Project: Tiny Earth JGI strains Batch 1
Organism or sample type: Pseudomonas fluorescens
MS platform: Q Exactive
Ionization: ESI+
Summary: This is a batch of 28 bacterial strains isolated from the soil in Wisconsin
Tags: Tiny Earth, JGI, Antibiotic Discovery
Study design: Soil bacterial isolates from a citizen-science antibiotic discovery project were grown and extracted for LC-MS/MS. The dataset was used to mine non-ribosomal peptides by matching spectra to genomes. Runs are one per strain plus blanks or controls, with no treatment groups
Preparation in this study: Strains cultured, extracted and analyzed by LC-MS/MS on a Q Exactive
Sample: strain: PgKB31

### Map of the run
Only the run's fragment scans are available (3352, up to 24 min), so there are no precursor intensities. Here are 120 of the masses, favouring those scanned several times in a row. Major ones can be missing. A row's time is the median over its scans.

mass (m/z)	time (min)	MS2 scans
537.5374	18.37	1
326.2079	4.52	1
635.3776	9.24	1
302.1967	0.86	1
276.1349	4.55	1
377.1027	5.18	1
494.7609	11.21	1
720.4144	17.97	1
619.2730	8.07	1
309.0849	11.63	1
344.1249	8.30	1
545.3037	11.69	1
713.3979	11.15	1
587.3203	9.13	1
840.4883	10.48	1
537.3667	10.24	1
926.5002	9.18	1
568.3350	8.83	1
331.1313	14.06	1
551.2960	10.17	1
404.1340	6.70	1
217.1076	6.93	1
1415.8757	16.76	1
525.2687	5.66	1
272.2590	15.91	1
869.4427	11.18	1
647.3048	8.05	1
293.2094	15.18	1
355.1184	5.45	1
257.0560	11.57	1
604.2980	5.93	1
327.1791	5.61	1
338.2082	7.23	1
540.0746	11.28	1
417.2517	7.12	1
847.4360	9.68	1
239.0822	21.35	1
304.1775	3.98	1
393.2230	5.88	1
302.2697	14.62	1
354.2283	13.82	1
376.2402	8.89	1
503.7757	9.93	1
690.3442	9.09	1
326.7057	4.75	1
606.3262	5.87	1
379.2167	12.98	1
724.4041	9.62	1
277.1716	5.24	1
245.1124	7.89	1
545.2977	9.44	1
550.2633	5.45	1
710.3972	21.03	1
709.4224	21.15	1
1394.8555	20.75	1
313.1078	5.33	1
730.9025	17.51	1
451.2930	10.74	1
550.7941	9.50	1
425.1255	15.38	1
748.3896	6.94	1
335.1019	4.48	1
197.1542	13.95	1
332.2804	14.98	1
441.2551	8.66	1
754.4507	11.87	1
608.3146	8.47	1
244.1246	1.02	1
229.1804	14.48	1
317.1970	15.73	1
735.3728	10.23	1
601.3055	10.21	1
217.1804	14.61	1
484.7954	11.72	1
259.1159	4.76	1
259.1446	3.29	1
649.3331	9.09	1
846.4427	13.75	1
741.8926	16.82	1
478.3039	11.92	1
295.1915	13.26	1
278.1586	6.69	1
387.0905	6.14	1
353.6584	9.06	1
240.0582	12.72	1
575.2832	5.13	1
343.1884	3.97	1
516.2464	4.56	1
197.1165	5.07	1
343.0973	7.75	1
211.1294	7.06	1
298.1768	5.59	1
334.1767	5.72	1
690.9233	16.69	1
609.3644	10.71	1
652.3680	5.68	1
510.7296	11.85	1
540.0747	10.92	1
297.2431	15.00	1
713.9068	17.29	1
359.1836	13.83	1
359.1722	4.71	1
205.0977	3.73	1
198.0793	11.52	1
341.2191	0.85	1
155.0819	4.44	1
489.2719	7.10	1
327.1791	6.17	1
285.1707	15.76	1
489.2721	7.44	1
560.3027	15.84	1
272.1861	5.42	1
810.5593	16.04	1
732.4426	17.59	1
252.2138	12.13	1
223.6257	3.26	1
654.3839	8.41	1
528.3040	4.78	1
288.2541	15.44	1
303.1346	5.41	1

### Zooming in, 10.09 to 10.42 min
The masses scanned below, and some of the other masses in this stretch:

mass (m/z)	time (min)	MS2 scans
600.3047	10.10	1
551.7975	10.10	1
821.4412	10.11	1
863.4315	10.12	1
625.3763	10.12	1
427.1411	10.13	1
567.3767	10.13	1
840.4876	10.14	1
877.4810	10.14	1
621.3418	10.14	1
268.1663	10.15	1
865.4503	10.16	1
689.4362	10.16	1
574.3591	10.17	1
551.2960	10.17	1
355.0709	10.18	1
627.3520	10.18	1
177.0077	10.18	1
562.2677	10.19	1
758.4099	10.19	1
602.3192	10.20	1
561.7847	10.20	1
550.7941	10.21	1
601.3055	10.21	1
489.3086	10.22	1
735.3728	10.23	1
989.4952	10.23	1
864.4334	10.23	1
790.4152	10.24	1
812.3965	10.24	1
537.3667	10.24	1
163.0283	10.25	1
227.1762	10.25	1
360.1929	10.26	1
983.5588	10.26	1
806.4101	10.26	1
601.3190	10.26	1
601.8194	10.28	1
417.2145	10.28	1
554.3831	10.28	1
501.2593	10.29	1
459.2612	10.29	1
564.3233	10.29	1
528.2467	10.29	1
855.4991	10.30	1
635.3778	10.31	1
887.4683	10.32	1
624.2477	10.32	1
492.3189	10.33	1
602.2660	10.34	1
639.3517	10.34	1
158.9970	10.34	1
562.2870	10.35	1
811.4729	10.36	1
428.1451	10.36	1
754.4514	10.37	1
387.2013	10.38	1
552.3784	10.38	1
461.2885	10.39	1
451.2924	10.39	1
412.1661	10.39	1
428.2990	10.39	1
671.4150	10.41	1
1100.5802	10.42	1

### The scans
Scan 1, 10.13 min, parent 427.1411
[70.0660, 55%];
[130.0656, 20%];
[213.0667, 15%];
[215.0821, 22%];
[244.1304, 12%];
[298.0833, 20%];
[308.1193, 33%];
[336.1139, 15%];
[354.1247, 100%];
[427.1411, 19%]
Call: Likely formula C24H18N4O4 ([M+H]+, ion C24H19N4O4+).
Possible structures for C24H18N4O4 [M+H]+ (probability): 22% O=C(O)c1cc2c([nH]c3ccccc32)c(C2NC(C(=O)O)Cc3c2[nH]c2ccccc32)n1 (in silico) | 78% other
Assigned peaks: 70.0660 C4H8N+ | 130.0656 C9H8N+ | 213.0667 C12H9N2O2+ | 215.0821 C12H11N2O2+ | 298.0833 C15H12N3O4+ | 308.1193 C21H14N3+ | 336.1139 C22H14N3O+ (loss of C2H5NO3) | 354.1247 C22H16N3O2+ (loss of C2H3NO2) | 427.1411 C24H19N4O4+ precursor

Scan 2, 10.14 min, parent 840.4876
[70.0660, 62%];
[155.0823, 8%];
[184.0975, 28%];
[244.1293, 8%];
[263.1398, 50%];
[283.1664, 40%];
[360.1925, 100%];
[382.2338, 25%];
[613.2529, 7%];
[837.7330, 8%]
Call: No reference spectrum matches. Formula: undetermined. Low-mass fragments fit 155.0823 C7H11N2O2+.

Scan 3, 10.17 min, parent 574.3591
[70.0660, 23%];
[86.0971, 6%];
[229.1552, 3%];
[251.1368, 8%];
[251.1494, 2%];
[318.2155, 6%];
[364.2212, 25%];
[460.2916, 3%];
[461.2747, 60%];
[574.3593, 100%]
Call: Best ion formula, uncertain: C28H49N5NaO6+.
Assigned peaks: 70.0660 C4H8N+ | 86.0971 C5H12N+ | 229.1552 C11H21N2O3+ | 460.2916 C22H39N5NaO4+ | 461.2747 C22H38N4NaO5+ | 574.3593 C28H49N5NaO6+ precursor

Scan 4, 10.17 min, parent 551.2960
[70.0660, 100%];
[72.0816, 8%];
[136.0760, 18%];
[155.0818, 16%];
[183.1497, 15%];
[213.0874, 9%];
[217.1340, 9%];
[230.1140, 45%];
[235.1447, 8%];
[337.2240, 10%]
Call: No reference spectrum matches. Formula: undetermined. Low-mass fragments fit 155.0818 C7H11N2O2+, 136.0760 C8H10NO+. Commonly read as 136.0760 (tyrosine immonium), though other structures fit.

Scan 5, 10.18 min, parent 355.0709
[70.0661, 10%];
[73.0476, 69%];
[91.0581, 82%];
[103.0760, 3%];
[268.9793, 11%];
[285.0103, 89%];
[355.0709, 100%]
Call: Likely siloxane background ion.

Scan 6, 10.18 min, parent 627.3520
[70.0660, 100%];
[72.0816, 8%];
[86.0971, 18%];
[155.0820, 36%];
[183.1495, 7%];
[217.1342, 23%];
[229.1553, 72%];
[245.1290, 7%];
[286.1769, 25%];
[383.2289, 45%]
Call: [M+H]+ of C32H46N6O7; probably Isoleucine, L-prolyl-phenylalanyl-prolylglycyl-prolyl-, CCC(C)C(NC(=O)C1CCCN1C(=O)CNC(=O)C1CCCN1C(=O)C(Cc1ccccc1)NC(=O)C1CCCN1)C(=O)O or a near isomer. Likely class: Polypeptides.
Assigned peaks: 70.0660 C4H8N+ | 72.0816 C4H10N+ | 86.0971 C5H12N+ | 155.0820 C7H11N2O2+ | 183.1495 C10H19N2O+ | 217.1342 C13H17N2O+ | 229.1553 C11H21N2O3+ | 245.1290 C14H17N2O2+ | 286.1769 C13H24N3O4+

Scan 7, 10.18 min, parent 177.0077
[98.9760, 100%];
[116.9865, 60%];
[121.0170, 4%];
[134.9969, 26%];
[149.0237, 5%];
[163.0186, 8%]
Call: Likely calcium adduct ion: CaC4H9O5+.

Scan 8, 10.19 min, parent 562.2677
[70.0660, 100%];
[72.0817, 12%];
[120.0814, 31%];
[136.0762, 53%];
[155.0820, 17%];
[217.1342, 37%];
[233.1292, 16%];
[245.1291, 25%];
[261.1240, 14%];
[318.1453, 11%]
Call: Likely formula C30H35N5O6 ([M+H]+, ion C30H36N5O6+). Likely class: Carboxylic acids and derivatives.
Assigned peaks: 70.0660 C4H8N+ | 72.0817 C4H10N+ | 120.0814 C8H10N+ | 136.0762 C8H10NO+ | 155.0820 C7H11N2O2+ | 217.1342 C13H17N2O+ | 233.1292 C13H17N2O2+ | 245.1291 C14H17N2O2+ | 261.1240 C14H17N2O3+ | 318.1453 C16H20N3O4+

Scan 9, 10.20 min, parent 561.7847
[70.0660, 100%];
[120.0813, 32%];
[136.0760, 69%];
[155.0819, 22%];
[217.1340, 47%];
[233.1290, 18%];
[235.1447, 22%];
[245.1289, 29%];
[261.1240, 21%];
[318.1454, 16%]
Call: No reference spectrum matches. Formula: undetermined. Low-mass fragments fit 155.0819 C7H11N2O2+, 136.0760 C8H10NO+, 120.0813 C8H10N+. Commonly read as 136.0760 (tyrosine immonium), 120.0813 (phenylalanine immonium), though other structures fit.

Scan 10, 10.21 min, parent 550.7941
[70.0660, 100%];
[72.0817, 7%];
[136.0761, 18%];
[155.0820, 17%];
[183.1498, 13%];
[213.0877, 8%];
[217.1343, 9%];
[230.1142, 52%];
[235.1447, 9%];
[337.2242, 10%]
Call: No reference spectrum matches. Formula: undetermined. Low-mass fragments fit 155.0820 C7H11N2O2+, 136.0761 C8H10NO+. Commonly read as 136.0761 (tyrosine immonium), though other structures fit.

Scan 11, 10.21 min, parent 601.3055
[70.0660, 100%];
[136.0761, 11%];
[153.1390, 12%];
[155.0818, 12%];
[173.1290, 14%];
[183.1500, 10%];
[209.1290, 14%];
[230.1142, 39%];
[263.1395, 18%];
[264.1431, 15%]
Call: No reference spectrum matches. Formula: undetermined. Low-mass fragments fit 173.1290 C8H17N2O2+, 155.0818 C7H11N2O2+, 153.1390 C9H17N2+, 136.0761 C8H10NO+.

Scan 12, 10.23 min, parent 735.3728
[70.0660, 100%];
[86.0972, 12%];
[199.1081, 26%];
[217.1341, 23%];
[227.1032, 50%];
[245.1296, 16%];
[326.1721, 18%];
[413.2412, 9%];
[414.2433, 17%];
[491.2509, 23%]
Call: Likely formula C38H50N6O9 ([M+H]+, ion C38H51N6O9+).
Assigned peaks: 70.0660 C4H8N+ | 86.0972 C5H12N+ | 199.1081 C9H15N2O3+ | 217.1341 C13H17N2O+ | 227.1032 C10H15N2O4+ | 245.1296 C14H17N2O2+ | 326.1721 C15H24N3O5+ | 413.2412 C19H33N4O6+ | 414.2433 C28H32NO2+ | 491.2509 C24H35N4O7+

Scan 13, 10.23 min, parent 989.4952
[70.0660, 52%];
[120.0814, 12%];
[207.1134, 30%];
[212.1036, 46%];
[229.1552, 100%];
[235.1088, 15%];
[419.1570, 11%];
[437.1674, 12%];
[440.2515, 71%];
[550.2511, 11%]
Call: Best ion formula, uncertain: C45H69N10O15+.
Assigned peaks: 70.0660 C4H8N+ | 120.0814 C8H10N+ | 207.1134 C11H15N2O2+ | 212.1036 C9H14N3O3+ | 229.1552 C11H21N2O3+ | 235.1088 C12H15N2O3+

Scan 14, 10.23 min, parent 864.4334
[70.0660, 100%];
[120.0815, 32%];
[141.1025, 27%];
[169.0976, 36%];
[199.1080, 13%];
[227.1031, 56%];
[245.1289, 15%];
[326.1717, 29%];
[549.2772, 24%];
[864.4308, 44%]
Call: Best ion formula, uncertain: C43H59N8O11+. The selected precursor is its M+1 isotope peak.

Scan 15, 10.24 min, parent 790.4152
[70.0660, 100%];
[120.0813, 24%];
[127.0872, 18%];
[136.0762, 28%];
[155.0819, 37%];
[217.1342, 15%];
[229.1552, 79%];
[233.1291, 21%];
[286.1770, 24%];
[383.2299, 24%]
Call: [M+H]+ of C41H55N7O9; a weak lead is CCC(C)C(NC(=O)C1CCCN1C(=O)CNC(=O)C1CCCN1C(=O)C(Cc1ccccc1)NC(=O)C1CCCN1C(=O)C(N)Cc1ccc(O)cc1)C(=O)O or something close to it.
Assigned peaks: 70.0660 C4H8N+ | 120.0813 C8H10N+ | 127.0872 C6H11N2O+ | 136.0762 C8H10NO+ | 155.0819 C7H11N2O2+ | 217.1342 C13H17N2O+ | 229.1552 C11H21N2O3+ | 233.1291 C13H17N2O2+ | 286.1770 C13H24N3O4+

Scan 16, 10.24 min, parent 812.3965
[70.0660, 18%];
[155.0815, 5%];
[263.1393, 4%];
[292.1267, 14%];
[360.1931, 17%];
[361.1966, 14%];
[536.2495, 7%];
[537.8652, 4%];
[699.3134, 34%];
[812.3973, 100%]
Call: [M+Na]+ of C41H55N7O9; a weak lead is CCC(C)C(NC(=O)C1CCCN1C(=O)CNC(=O)C1CCCN1C(=O)C(Cc1ccccc1)NC(=O)C1CCCN1C(=O)C(N)Cc1ccc(O)cc1)C(=O)O or something close to it. A better scan would help confirm this.
Assigned peaks: 70.0660 C4H8N+ | 155.0815 C7H11N2O2+ | 263.1393 C14H19N2O3+ | 292.1267 C9H18N5O6+ | 699.3134 C35H44N6NaO8+ | 812.3973 C41H55N7NaO9+ precursor

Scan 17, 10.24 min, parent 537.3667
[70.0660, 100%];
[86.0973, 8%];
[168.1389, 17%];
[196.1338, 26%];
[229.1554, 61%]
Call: Best ion formula, uncertain: C28H49N4O6+.
Assigned peaks: 70.0660 C4H8N+ | 86.0973 C5H12N+ | 168.1389 C10H18NO+ | 196.1338 C11H18NO2+ | 229.1554 C11H21N2O3+

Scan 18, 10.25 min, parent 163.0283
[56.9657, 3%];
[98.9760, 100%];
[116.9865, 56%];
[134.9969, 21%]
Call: Likely inorganic or metal-containing ion.

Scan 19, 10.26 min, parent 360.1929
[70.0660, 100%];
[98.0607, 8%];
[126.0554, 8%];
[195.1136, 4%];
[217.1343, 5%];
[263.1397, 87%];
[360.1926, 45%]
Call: [M+H]+ of C19H25N3O4; a weak lead is Pro-Pro-Phe, O=C(O)C(Cc1ccccc1)NC(=O)C1CCCN1C(=O)C1CCCN1 or something close to it. Likely class: Polypeptides.
Possible structures for C19H25N3O4 [M+H]+ (probability): 35% Pro-Pro-Phe, O=C(O)C(Cc1ccccc1)NC(=O)C1CCCN1C(=O)C1CCCN1 | 4% Pro-Phe-Pro, O=C(NC(Cc1ccccc1)C(=O)N1CCCC1C(=O)O)C1CCCN1 | 61% other
Assigned peaks: 70.0660 C4H8N+ | 98.0607 C5H8NO+ | 126.0554 C6H8NO2+ | 195.1136 C10H15N2O2+ | 217.1343 C13H17N2O+ | 263.1397 C14H19N2O3+ (loss of C5H7NO) | 360.1926 C19H26N3O4+ precursor

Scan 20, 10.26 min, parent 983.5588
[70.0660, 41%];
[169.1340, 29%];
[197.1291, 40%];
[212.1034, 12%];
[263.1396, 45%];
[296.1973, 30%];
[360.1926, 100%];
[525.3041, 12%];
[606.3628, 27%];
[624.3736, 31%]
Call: Likely formula C48H74N10O12 ([M+H]+, ion C48H75N10O12+). Likely class: Polypeptides.
Assigned peaks: 70.0660 C4H8N+ | 169.1340 C9H17N2O+ | 197.1291 C10H17N2O2+ | 212.1034 C9H14N3O3+ | 263.1396 C14H19N2O3+ | 296.1973 C15H26N3O3+ | 360.1926 C19H26N3O4+

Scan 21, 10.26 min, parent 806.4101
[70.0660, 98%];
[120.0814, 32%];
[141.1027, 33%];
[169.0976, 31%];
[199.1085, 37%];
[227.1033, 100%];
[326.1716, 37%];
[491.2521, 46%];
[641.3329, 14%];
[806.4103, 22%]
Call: [M+H]+ of C41H55N7O10; a weak lead is CC(N)C(=O)N1CCCC1C(=O)NC(Cc1ccccc1)C(=O)N1CCCC1C(=O)NC(CCC(=O)O)C(=O)NC(C(=O)NC(Cc1ccccc1)C(=O)O)C(C)C or something close to it. Likely class: Carboxylic acids and derivatives.
Assigned peaks: 70.0660 C4H8N+ | 120.0814 C8H10N+ | 141.1027 C7H13N2O+ | 169.0976 C8H13N2O2+ | 199.1085 C9H15N2O3+ | 227.1033 C10H15N2O4+ | 326.1716 C15H24N3O5+ | 491.2521 C24H35N4O7+ | 806.4103 C41H56N7O10+ precursor

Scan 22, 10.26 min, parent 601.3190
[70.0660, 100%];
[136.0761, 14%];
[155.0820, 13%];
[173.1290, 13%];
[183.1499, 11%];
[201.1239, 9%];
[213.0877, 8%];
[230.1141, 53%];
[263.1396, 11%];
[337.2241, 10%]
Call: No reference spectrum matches. Formula: undetermined. Low-mass fragments fit 173.1290 C8H17N2O2+, 155.0820 C7H11N2O2+, 136.0761 C8H10NO+.

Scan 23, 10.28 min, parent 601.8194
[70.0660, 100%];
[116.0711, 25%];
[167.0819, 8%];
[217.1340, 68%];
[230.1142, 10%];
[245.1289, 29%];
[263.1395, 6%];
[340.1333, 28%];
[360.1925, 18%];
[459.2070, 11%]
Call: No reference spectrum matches. Formula: undetermined. Low-mass fragments fit 167.0819 C8H11N2O2+, 116.0711 C5H10NO2+.

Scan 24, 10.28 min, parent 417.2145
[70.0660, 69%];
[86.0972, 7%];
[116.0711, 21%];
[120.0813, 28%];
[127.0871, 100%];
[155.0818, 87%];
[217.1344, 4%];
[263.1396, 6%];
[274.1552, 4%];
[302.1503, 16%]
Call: Likely formula C21H28N4O5 ([M+H]+, ion C21H29N4O5+). Likely class: Polypeptides.
Possible structures for C21H28N4O5 [M+H]+ (probability): 21% NCC(=O)N1CCCC1C(=O)NC(Cc1ccccc1)C(=O)N1CCCC1C(=O)O (in silico) | 79% other
Assigned peaks: 70.0660 C4H8N+ | 86.0972 C5H12N+ | 116.0711 C5H10NO2+ | 120.0813 C8H10N+ | 127.0871 C6H11N2O+ | 155.0818 C7H11N2O2+ | 263.1396 C14H19N2O3+ | 302.1503 C16H20N3O3+

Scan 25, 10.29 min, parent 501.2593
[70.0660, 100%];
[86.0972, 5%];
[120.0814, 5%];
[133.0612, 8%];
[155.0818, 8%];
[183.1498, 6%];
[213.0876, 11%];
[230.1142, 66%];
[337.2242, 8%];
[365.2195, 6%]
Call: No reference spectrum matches. Formula: undetermined. Low-mass fragments fit 155.0818 C7H11N2O2+, 86.0972 C5H12N+.

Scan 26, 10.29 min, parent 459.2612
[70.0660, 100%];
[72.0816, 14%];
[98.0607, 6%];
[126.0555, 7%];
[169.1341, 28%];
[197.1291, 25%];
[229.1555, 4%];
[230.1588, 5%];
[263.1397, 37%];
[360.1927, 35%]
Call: Likely formula C24H34N4O5 ([M+H]+, ion C24H35N4O5+). Likely class: Polypeptides.
Possible structures for C24H34N4O5 [M+H]+ (probability): 22% CC(C)C(N)C(=O)N1CCCC1C(=O)N1CCCC1C(=O)NC(Cc1ccccc1)C(=O)O (in silico) | 78% other
Assigned peaks: 70.0660 C4H8N+ | 72.0816 C4H10N+ | 98.0607 C5H8NO+ | 126.0555 C6H8NO2+ | 169.1341 C9H17N2O+ | 197.1291 C10H17N2O2+ | 229.1555 C11H21N2O3+ | 263.1397 C14H19N2O3+ | 360.1927 C19H26N3O4+ (loss of C5H9NO)

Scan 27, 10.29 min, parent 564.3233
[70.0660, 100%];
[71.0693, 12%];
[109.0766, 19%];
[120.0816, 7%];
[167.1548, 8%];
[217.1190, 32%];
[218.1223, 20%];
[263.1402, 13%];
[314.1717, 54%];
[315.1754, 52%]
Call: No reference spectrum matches. Formula: undetermined. Low-mass fragments fit 167.1548 C10H19N2+, 120.0816 C8H10N+, 109.0766 C6H9N2+.

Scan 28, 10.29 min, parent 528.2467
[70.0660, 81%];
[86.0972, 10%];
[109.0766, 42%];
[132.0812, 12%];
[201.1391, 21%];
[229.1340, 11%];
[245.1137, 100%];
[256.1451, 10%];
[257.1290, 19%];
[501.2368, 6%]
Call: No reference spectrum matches. Formula: undetermined. Low-mass fragments fit 132.0812 C9H10N+, 109.0766 C6H9N2+, 86.0972 C5H12N+.

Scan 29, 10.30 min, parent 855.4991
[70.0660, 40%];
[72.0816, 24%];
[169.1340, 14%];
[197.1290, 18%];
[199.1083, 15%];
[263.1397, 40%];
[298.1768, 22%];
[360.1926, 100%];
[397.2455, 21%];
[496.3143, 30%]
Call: [M+H]+ of C43H66N8O10; a weak lead is CC(C)C(NC(=O)C(NC(=O)C1CCCN1C(=O)C(N)C(C)O)C(C)C)C(=O)NC(C(=O)N1CCCC1C(=O)N1CCCC1C(=O)NC(Cc1ccccc1)C(=O)O)C(C)C or something close to it.
Assigned peaks: 70.0660 C4H8N+ | 72.0816 C4H10N+ | 169.1340 C9H17N2O+ | 197.1290 C10H17N2O2+ | 199.1083 C9H15N2O3+ | 263.1397 C14H19N2O3+ | 298.1768 C14H24N3O4+ | 360.1926 C19H26N3O4+

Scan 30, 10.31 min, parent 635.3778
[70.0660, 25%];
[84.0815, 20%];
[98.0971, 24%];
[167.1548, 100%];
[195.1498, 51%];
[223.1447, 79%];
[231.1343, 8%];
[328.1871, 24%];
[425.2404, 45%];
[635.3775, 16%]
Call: Likely formula C31H50N6O8 ([M+H]+, ion C31H51N6O8+).
Assigned peaks: 70.0660 C4H8N+ | 84.0815 C5H10N+ | 98.0971 C6H12N+ | 167.1548 C10H19N2+ | 195.1498 C11H19N2O+ | 223.1447 C12H19N2O2+ | 231.1343 C10H19N2O4+ | 328.1871 C15H26N3O5+ | 425.2404 C20H33N4O6+ | 635.3775 C31H51N6O8+ precursor

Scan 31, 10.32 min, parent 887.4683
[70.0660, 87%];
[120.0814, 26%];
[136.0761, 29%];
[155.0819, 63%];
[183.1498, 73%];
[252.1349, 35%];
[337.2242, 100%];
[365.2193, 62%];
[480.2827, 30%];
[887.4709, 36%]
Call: Likely formula C46H62N8O10 ([M+H]+, ion C46H63N8O10+). Likely class: Carboxylic acids and derivatives.
Possible structures for C46H62N8O10 [M+H]+ (probability): 49% CCC(C)C(NC(=O)C1CCCN1C(=O)CNC(=O)C1CCCN1C(=O)C(Cc1ccccc1)NC(=O)C1CCCN1C(=O)C(N)Cc1ccc(O)cc1)C(=O)N1CCCC1C(=O)O | 4% CC(C)CC(NC(=O)C1CCCN1C(=O)CNC(=O)C1CCCN1C(=O)C(Cc1ccccc1)NC(=O)C1CCCN1C(=O)C(N)Cc1ccc(O)cc1)C(=O)N1CCCC1C(=O)O (in silico) | 47% other
Assigned peaks: 70.0660 C4H8N+ | 120.0814 C8H10N+ | 136.0761 C8H10NO+ | 155.0819 C7H11N2O2+ | 183.1498 C10H19N2O+ | 252.1349 C12H18N3O3+ | 887.4709 C46H63N8O10+ precursor

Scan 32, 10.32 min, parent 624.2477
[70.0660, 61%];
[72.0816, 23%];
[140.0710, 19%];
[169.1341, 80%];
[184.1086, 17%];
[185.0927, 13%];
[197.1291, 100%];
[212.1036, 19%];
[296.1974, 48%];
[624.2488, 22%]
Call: Likely formula C29H39N5O7S ([M+Na]+, ion C29H39N5NaO7S+). A better scan would help confirm this.
Possible structures for C29H39N5O7S [M+Na]+ (probability): 15% CSCCC(NC(=O)C1CCC(=O)N1)C(=O)N1CCCC1C(=O)NC(Cc1ccccc1)C(=O)N1CCCC1C(=O)O (in silico) | 85% other
Assigned peaks: 70.0660 C4H8N+ | 72.0816 C4H10N+ | 140.0710 C7H10NO2+ | 169.1341 C9H17N2O+ | 184.1086 C8H14N3O2+ | 185.0927 C8H13N2O3+ | 197.1291 C10H17N2O2+ | 212.1036 C9H14N3O3+ | 296.1974 C15H26N3O3+ | 624.2488 C29H39N5NaO7S+ precursor

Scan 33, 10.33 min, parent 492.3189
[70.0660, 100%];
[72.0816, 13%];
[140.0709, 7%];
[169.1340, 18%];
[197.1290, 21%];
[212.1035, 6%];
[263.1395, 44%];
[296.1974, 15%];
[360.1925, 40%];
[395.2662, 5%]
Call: Best ion formula, uncertain: C25H42N5O5+.
Assigned peaks: 70.0660 C4H8N+ | 72.0816 C4H10N+ | 140.0709 C7H10NO2+ | 169.1340 C9H17N2O+ | 197.1290 C10H17N2O2+ | 212.1035 C9H14N3O3+ | 263.1395 C14H19N2O3+ | 296.1974 C15H26N3O3+ | 360.1925 C19H26N3O4+ | 395.2662 C20H35N4O4+ (loss of C5H7NO)

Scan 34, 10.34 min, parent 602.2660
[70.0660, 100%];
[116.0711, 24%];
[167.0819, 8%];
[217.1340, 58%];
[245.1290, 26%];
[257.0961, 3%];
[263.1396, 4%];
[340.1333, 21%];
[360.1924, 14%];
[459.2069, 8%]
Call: Elutes with scan 32, and together they fit one molecule, C29H39N5O7S, as [M+Na]+ there and [M+H]+ here. The ion is then C29H40N5O7S+.
Possible structures for C29H39N5O7S [M+H]+ (probability): 21% CSCCC(NC(=O)C1CCC(=O)N1)C(=O)N1CCCC1C(=O)NC(Cc1ccccc1)C(=O)N1CCCC1C(=O)O (in silico) | 79% other
Assigned peaks: 70.0660 C4H8N+ | 116.0711 C5H10NO2+ | 167.0819 C8H11N2O2+ | 217.1340 C13H17N2O+ | 245.1290 C14H17N2O2+ | 263.1396 C14H19N2O3+ | 340.1333 C15H22N3O4S+ | 459.2069 C23H31N4O4S+

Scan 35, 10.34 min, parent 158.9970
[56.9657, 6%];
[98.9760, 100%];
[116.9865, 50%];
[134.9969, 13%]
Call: Likely inorganic or metal-containing ion.

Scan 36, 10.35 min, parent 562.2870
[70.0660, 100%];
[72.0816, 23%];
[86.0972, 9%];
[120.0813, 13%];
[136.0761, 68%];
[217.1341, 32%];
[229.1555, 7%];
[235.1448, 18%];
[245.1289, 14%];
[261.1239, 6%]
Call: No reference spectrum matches. Formula: undetermined. Low-mass fragments fit 136.0761 C8H10NO+, 120.0813 C8H10N+, 86.0972 C5H12N+. Commonly read as 136.0761 (tyrosine immonium), though other structures fit.

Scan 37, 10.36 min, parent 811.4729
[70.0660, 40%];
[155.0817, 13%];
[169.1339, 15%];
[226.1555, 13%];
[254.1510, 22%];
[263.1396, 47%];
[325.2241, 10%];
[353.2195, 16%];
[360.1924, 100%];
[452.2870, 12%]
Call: Best ion formula, uncertain: C41H63N8O9+. A better scan would help confirm this.
Assigned peaks: 70.0660 C4H8N+ | 155.0817 C7H11N2O2+ | 169.1339 C9H17N2O+ | 226.1555 C11H20N3O2+ | 254.1510 C12H20N3O3+ | 263.1396 C14H19N2O3+ | 353.2195 C17H29N4O4+ | 360.1924 C19H26N3O4+ | 452.2870 C21H42NO9+

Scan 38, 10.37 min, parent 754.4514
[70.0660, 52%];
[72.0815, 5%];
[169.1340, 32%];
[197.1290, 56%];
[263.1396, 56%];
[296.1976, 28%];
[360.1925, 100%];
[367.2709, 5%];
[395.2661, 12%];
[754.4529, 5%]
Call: Likely formula C39H59N7O8 ([M+H]+, ion C39H60N7O8+). Likely class: Polypeptides.
Possible structures for C39H59N7O8 [M+H]+ (probability): 8% CC(C)C(NC(=O)C1CCCN1)C(=O)NC(C(=O)NC(C(=O)N1CCCC1C(=O)N1CCCC1C(=O)NC(Cc1ccccc1)C(=O)O)C(C)C)C(C)C (in silico) | 4% CC(C)C(N)C(=O)N1CCCC1C(=O)NC(C(=O)NC(C(=O)N1CCCC1C(=O)N1CCCC1C(=O)NC(Cc1ccccc1)C(=O)O)C(C)C)C(C)C (in silico) | 88% other
Assigned peaks: 70.0660 C4H8N+ | 72.0815 C4H10N+ | 169.1340 C9H17N2O+ | 197.1290 C10H17N2O2+ | 263.1396 C14H19N2O3+ | 296.1976 C15H26N3O3+ | 360.1925 C19H26N3O4+ | 754.4529 C39H60N7O8+ precursor

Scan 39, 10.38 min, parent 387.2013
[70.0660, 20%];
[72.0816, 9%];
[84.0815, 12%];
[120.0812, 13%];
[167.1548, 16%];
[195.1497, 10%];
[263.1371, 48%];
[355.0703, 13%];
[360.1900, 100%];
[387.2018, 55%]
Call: Likely formula C18H28N4O4 ([M+Na]+, ion C18H28N4NaO4+). This ion alone may not settle the call.
Assigned peaks: 70.0660 C4H8N+ | 72.0816 C4H10N+ | 84.0815 C5H10N+ | 120.0812 C8H10N+ | 167.1548 C10H19N2+ | 195.1497 C11H19N2O+ | 263.1371 C12H20N2NaO3+ | 360.1900 C17H27N3NaO4+ (loss of HCN) | 387.2018 C18H28N4NaO4+ precursor

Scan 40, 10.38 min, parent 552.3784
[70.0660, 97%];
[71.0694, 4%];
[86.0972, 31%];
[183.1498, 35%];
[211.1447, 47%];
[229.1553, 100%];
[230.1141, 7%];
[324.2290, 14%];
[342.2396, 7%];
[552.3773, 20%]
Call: Likely formula C28H49N5O6 ([M+H]+, ion C28H50N5O6+). Likely class: Carboxylic acids and derivatives.
Possible structures for C28H49N5O6 [M+H]+ (probability): 23% CC(C)CC(N)C(=O)N1CCCC1C(=O)NC(CC(C)C)C(=O)N1CCCC1C(=O)NC(CC(C)C)C(=O)O | 8% CCC(C)C(N)C(=O)N1CCCC1C(=O)NC(C(=O)N1CCCC1C(=O)NC(C(=O)O)C(C)CC)C(C)CC (in silico) | 69% other
Assigned peaks: 70.0660 C4H8N+ | 86.0972 C5H12N+ | 183.1498 C10H19N2O+ | 211.1447 C11H19N2O2+ | 229.1553 C11H21N2O3+ | 230.1141 C9H16N3O4+ | 324.2290 C17H30N3O3+ | 342.2396 C17H32N3O4+ | 552.3773 C28H50N5O6+ precursor

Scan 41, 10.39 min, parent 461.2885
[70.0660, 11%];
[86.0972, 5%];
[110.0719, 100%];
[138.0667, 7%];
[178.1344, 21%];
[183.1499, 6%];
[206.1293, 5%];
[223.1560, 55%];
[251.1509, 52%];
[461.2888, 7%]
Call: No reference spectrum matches. Ranked ion formulas (unconfirmed): C23H37N6O4+ 0.20. Low-mass fragments fit 138.0667 C6H8N3O+, 110.0719 C5H8N3+, 86.0972 C5H12N+. Commonly read as 110.0719 (histidine immonium), though other structures fit.

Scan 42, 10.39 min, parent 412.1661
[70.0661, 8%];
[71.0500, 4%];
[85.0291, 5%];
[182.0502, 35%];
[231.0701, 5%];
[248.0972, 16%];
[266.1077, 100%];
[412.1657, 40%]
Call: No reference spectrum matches. Formula: undetermined. Precursor loses C6H10O4 to 266.1077. Low-mass fragments fit 85.0291 C4H5O2+.

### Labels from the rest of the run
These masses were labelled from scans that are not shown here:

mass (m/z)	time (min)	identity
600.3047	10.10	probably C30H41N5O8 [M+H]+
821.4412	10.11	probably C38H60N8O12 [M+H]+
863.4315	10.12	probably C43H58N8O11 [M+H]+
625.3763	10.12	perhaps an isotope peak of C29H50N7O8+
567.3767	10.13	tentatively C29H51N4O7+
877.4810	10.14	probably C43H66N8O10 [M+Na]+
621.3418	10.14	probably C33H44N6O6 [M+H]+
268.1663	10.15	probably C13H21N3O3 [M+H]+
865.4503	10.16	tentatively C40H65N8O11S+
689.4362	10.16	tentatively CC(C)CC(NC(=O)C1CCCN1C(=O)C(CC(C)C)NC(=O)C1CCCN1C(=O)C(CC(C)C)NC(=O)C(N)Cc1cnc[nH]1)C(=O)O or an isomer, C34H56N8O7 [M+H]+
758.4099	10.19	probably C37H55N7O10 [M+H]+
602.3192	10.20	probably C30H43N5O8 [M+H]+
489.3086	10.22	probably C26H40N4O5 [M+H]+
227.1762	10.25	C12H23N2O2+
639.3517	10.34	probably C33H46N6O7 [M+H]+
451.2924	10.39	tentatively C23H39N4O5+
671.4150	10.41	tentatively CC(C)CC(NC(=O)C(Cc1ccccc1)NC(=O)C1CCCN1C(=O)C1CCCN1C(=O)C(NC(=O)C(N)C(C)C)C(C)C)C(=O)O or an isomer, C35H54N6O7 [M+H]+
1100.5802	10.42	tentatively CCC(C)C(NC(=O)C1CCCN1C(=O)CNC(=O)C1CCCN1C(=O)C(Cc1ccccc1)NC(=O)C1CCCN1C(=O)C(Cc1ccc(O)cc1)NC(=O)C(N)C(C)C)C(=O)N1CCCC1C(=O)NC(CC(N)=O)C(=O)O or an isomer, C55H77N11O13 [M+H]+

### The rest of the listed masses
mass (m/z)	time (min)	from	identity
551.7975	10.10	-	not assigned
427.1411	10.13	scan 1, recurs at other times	probably C24H18N4O4 [M+H]+ (perhaps background, or a peak's tail)
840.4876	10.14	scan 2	not assigned
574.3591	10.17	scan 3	tentatively C28H49N5NaO6+
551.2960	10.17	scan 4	not assigned
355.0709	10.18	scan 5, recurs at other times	probably a siloxane background ion (perhaps background, or a peak's tail)
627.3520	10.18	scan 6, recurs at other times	likely Isoleucine, L-prolyl-phenylalanyl-prolylglycyl-prolyl- or an isomer, C32H46N6O7 [M+H]+ (perhaps background, or a peak's tail)
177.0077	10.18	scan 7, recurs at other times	probably a calcium adduct ion (perhaps background, or a peak's tail)
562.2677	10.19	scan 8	probably C30H35N5O6 [M+H]+
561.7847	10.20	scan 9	not assigned
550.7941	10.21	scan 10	not assigned
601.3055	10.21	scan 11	not assigned
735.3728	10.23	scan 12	probably C38H50N6O9 [M+H]+
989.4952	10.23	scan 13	tentatively C45H69N10O15+
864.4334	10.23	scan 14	perhaps an isotope peak of C43H59N8O11+
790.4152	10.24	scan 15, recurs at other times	tentatively CCC(C)C(NC(=O)C1CCCN1C(=O)CNC(=O)C1CCCN1C(=O)C(Cc1ccccc1)NC(=O)C1CCCN1C(=O)C(N)Cc1ccc(O)cc1)C(=O)O or an isomer, C41H55N7O9 [M+H]+ (perhaps background, or a peak's tail)
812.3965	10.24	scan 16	tentatively CCC(C)C(NC(=O)C1CCCN1C(=O)CNC(=O)C1CCCN1C(=O)C(Cc1ccccc1)NC(=O)C1CCCN1C(=O)C(N)Cc1ccc(O)cc1)C(=O)O or an isomer, C41H55N7O9 [M+Na]+
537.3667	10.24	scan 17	tentatively C28H49N4O6+
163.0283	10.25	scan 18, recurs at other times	probably an inorganic or metal-containing ion (perhaps background, or a peak's tail)
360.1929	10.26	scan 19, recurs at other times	tentatively Pro-Pro-Phe or an isomer, C19H25N3O4 [M+H]+ (perhaps background, or a peak's tail)
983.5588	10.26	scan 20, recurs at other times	probably C48H74N10O12 [M+H]+ (perhaps background, or a peak's tail)
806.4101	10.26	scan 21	tentatively CC(N)C(=O)N1CCCC1C(=O)NC(Cc1ccccc1)C(=O)N1CCCC1C(=O)NC(CCC(=O)O)C(=O)NC(C(=O)NC(Cc1ccccc1)C(=O)O)C(C)C or an isomer, C41H55N7O10 [M+H]+
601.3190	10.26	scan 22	not assigned
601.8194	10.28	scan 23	not assigned
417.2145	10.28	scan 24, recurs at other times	probably C21H28N4O5 [M+H]+ (perhaps background, or a peak's tail)
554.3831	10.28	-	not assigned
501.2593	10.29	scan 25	not assigned
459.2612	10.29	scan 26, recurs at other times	probably C24H34N4O5 [M+H]+ (perhaps background, or a peak's tail)
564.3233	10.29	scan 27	not assigned
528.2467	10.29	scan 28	not assigned
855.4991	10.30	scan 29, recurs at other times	tentatively CC(C)C(NC(=O)C(NC(=O)C1CCCN1C(=O)C(N)C(C)O)C(C)C)C(=O)NC(C(=O)N1CCCC1C(=O)N1CCCC1C(=O)NC(Cc1ccccc1)C(=O)O)C(C)C or an isomer, C43H66N8O10 [M+H]+ (perhaps background, or a peak's tail)
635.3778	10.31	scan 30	probably C31H50N6O8 [M+H]+
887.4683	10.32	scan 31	probably C46H62N8O10 [M+H]+
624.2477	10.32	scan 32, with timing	probably [M+Na]+ of the molecule that gives 602.2660 (C29H39N5O7S)
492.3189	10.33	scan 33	tentatively C25H42N5O5+
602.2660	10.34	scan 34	probably C29H39N5O7S [M+H]+
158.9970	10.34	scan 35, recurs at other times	probably an inorganic or metal-containing ion (perhaps background, or a peak's tail)
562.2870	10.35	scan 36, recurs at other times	not assigned (perhaps background, or a peak's tail)
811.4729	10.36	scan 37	tentatively C41H63N8O9+
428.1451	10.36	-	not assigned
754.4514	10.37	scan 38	probably C39H59N7O8 [M+H]+
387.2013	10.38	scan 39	probably C18H28N4O4 [M+Na]+
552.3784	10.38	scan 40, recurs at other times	probably C28H49N5O6 [M+H]+ (perhaps background, or a peak's tail)
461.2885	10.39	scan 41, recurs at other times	not assigned (perhaps background, or a peak's tail)
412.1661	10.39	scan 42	not assigned
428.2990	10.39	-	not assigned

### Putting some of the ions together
- At 10.34 min, 2 masses probably come from one molecule, C29H39N5O7S: 602.2660 [M+H]+ and 624.2477 [M+Na]+.